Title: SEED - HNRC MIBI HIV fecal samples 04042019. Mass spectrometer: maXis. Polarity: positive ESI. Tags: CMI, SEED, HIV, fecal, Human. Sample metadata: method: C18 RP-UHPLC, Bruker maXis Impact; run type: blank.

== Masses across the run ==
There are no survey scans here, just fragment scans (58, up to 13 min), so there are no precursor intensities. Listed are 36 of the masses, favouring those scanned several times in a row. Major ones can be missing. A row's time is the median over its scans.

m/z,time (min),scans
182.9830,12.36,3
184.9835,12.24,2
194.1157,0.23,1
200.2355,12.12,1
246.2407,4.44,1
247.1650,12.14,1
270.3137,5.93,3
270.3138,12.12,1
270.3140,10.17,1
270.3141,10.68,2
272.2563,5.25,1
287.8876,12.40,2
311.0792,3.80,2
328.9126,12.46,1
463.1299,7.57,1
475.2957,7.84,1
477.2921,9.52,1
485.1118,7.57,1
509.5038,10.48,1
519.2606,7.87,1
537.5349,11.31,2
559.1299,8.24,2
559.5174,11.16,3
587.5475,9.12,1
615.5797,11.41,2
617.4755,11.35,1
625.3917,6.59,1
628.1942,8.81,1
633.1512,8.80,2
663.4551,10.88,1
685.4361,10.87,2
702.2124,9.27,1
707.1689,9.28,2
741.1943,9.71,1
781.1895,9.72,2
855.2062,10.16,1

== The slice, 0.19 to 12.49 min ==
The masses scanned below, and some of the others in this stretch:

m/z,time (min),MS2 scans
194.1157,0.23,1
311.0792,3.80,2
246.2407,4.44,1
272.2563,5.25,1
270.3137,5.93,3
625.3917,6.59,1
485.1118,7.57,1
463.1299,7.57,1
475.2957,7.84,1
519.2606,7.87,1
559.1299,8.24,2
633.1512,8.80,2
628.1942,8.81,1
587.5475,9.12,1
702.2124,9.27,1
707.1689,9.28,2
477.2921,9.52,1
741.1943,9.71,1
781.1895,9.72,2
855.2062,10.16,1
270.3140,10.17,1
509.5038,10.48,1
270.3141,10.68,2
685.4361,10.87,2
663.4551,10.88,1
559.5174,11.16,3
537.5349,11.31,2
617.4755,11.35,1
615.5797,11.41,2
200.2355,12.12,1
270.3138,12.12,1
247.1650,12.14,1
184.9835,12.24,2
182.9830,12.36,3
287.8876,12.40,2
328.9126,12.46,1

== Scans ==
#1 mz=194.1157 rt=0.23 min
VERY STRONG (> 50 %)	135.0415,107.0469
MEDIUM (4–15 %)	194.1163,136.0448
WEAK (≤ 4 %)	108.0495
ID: Tentative composition C11H16NO2+. This scan alone may not settle the call. Some main peaks are unassigned, so the spectrum may be mixed.

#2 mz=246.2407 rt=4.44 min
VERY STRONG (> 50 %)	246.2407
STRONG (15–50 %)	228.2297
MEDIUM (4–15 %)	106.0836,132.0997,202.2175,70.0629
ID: Composition C14H32NO2+; not identified further. This scan alone may not settle the call.

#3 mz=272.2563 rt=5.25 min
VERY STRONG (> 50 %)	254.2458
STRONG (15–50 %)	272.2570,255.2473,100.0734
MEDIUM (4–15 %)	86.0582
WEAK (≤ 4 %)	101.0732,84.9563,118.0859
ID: Tentative composition C16H34NO2+. This scan alone may not settle the call.
Peak formulas, by exact mass:
  254.2458 = C16H32NO+
  272.2570 = C16H34NO2+ (precursor)

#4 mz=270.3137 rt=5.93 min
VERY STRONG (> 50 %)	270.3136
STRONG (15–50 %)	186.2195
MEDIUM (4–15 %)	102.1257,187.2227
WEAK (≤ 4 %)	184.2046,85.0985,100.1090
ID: Composition C18H40N+; not identified further. This scan alone may not settle the call.

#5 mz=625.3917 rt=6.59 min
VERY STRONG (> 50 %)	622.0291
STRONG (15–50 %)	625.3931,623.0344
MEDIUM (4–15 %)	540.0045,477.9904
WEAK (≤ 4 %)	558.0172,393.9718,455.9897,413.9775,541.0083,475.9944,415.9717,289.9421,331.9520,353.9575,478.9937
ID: Composition C32H58NaO10+; not identified further. Another ion of the same compound would help confirm this. Some main peaks are unassigned, so the spectrum may be mixed.

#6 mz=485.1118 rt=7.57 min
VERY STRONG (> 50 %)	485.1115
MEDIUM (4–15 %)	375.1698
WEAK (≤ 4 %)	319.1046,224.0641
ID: Composition C23H21F3N2NaO3S+; not identified further. Another ion of the same compound would help confirm this.

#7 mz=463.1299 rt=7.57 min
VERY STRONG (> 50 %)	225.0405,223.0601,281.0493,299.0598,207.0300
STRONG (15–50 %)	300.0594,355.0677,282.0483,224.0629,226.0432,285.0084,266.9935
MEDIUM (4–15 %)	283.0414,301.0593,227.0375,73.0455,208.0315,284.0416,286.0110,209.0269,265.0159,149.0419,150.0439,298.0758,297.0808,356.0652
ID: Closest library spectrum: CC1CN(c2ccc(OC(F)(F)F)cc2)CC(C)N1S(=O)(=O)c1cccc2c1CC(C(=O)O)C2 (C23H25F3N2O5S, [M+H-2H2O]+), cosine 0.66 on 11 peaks; too weak to name it. No formula scored well.

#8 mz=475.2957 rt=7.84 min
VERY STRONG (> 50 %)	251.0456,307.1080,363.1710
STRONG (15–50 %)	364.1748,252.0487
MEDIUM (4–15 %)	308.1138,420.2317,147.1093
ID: C28H44O4P+; most likely C28H43O4P as [M+H]+. No structure assigned. Likely class: Organic phosphoric acids and derivatives.
Peak formulas, by exact mass:
  251.0456 = C12H12O4P+
  307.1080 = C16H20O4P+
  363.1710 = C20H28O4P+

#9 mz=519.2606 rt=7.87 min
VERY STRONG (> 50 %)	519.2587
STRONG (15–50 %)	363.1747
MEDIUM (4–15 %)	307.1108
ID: Elutes with scan 8, and together they fit one molecule, C28H43O4P, as [M+H]+ there and [M+2Na-H]+ here. Going by this scan only: Tentative composition C32H36N2NaO3+. Another ion of the same compound would help confirm this.
Peak formulas, by exact mass:
  363.1747 = C27H23O+
  519.2587 = C32H36N2NaO3+ (precursor)

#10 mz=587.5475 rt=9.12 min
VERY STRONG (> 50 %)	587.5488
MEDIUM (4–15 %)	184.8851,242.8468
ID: Composition C36H72N2NaO2+; not identified further. Another ion of the same compound would help confirm this.

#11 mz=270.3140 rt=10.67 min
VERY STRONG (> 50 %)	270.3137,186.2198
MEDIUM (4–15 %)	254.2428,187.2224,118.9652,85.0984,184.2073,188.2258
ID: Composition C18H40N+; not identified further. Likely class: Organonitrogen compounds. This scan alone may not settle the call.
Peak formulas, by exact mass:
  184.2073 = C12H26N+
  186.2198 = C12H28N+
  270.3137 = C18H40N+ (precursor)

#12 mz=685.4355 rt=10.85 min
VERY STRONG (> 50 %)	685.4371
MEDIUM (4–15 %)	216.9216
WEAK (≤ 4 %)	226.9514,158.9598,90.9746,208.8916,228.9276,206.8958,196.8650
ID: Composition C42H63NaO4P+; not identified further. Another ion of the same compound would help confirm this.

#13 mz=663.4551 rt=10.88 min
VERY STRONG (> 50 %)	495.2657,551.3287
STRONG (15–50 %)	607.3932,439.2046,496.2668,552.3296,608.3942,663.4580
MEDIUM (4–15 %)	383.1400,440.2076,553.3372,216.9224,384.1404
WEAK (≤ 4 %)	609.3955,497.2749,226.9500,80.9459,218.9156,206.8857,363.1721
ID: Level 2: Tris(2,4-di-tert-butylphenyl)phosphate | C42H63O4P | [M+H]+ | CC(C)(C)c1ccc(OP(=O)(Oc2ccc(C(C)(C)C)cc2C(C)(C)C)Oc2ccc(C(C)(C)C)cc2C(C)(C)C)c(C(C)(C)C)c1. Compound class: Organic acids and derivatives / Organic phosphoric acids and derivatives.
Peak formulas, by exact mass:
  383.1400 = C22H24O4P+
  439.2046 = C26H32O4P+
  495.2657 = C30H40O4P+
  551.3287 = C34H48O4P+
  607.3932 = C38H56O4P+
  663.4580 = C42H64O4P+ (precursor)

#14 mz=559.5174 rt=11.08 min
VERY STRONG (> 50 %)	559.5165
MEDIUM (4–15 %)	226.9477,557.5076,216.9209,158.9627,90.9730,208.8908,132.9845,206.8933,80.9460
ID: Reads as inorganic or metal-containing ion.

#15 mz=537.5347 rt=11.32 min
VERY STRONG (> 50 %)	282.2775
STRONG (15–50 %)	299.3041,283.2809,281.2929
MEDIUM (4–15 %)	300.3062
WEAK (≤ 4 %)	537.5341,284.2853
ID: Tentatively N-[2-(hexadecanoylamino)ethyl]hexadecanamide, CCCCCCCCCCCCCCCC(=O)NCCNC(=O)CCCCCCCCCCCCCCC or a related isomer (C34H68N2O2, [M+H]+). Likely class: Fatty Acyls.
Peak formulas, by exact mass:
  281.2929 = C18H37N2+
  282.2775 = C18H36NO+
  299.3041 = C18H39N2O+
  537.5341 = C34H69N2O2+ (precursor)

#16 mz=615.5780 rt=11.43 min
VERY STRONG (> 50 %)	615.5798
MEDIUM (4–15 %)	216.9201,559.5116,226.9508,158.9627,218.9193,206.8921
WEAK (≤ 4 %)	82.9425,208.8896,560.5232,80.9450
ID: Reads as inorganic or metal-containing ion.

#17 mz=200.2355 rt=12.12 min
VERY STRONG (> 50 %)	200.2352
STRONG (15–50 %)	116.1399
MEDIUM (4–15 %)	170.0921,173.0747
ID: Tentative composition C13H30N+. This scan alone may not settle the call.

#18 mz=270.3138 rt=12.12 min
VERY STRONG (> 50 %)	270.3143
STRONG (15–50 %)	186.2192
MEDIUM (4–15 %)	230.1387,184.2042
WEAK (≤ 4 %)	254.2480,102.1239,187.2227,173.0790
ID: Composition C18H40N+; not identified further. This scan alone may not settle the call.

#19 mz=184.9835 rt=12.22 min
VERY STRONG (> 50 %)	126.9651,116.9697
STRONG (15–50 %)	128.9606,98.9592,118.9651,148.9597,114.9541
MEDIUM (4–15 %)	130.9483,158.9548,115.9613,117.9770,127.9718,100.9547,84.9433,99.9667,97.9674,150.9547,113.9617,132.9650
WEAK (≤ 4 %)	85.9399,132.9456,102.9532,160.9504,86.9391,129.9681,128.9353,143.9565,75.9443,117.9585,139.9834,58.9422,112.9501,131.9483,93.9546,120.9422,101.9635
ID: Reads as inorganic or metal-containing ion.

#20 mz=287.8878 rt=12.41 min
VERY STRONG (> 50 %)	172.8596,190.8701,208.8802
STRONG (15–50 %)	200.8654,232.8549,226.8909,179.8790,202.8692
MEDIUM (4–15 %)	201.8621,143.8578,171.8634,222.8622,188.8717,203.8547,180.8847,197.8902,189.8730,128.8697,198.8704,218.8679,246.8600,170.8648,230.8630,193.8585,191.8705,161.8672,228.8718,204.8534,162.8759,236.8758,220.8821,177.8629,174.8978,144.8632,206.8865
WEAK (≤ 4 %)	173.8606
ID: Reads as inorganic or metal-containing ion.

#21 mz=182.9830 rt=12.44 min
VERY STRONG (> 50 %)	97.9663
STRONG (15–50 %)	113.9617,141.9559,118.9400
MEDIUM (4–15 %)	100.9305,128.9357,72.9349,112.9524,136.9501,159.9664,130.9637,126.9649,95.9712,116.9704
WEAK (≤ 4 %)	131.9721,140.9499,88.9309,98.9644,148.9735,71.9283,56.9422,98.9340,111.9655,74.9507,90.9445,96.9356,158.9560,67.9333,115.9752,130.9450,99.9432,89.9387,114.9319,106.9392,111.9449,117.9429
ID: Reads as inorganic or metal-containing ion.

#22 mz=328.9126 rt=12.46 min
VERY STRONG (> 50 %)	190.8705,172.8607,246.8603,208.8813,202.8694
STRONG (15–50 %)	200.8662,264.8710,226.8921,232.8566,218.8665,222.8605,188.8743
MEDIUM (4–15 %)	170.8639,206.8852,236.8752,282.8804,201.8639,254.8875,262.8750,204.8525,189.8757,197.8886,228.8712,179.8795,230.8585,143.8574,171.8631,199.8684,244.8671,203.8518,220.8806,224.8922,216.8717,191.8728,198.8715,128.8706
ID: Reads as inorganic or metal-containing ion.

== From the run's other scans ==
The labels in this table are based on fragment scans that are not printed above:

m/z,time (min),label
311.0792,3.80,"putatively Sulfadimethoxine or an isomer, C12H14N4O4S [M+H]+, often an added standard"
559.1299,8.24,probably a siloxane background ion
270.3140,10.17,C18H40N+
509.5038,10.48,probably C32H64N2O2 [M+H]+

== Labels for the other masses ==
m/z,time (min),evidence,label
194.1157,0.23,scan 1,tentatively C11H16NO2+ (the spectrum may be mixed)
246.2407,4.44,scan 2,probably C14H32NO2+
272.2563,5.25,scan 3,tentatively C16H34NO2+
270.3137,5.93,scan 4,probably C18H40N+
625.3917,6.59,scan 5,probably C32H58NaO10+ (the spectrum may be mixed)
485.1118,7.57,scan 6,probably C23H21F3N2NaO3S+
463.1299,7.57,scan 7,unknown
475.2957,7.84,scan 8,probably C28H43O4P [M+H]+
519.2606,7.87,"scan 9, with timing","tentatively C32H36N2NaO3+, though it may just be [M+2Na-H]+ of the molecule that gives 475.2957 (C28H43O4P)"
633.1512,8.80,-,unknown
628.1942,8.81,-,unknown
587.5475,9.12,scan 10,probably C36H72N2NaO2+
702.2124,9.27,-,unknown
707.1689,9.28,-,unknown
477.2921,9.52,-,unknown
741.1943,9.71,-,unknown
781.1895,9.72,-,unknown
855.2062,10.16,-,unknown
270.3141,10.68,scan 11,probably C18H40N+
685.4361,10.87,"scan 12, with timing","probably [M+Na]+ of the molecule that gives 663.4551 (putatively Tris(2,4-di-tert-butylphenyl)phosphate), usually a lab contaminant"
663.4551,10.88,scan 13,"putatively Tris(2,4-di-tert-butylphenyl)phosphate, C42H63O4P [M+H]+, usually a lab contaminant"
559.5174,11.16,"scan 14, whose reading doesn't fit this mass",unknown
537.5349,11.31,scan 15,"tentatively N-[2-(hexadecanoylamino)ethyl]hexadecanamide or an isomer, C34H68N2O2 [M+H]+, usually a lab contaminant"
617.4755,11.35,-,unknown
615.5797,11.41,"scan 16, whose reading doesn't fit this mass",unknown
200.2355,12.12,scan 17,tentatively C13H30N+
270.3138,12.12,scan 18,probably C18H40N+
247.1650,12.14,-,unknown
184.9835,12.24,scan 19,probably an inorganic or metal-containing ion
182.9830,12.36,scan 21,probably an inorganic or metal-containing ion
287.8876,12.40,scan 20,probably an inorganic or metal-containing ion
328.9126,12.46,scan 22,probably an inorganic or metal-containing ion

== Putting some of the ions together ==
- At 10.88 min, 2 masses probably come from one molecule, putatively Tris(2,4-di-tert-butylphenyl)phosphate (C42H63O4P), usually a lab contaminant: 663.4551 [M+H]+ and 685.4361 [M+Na]+.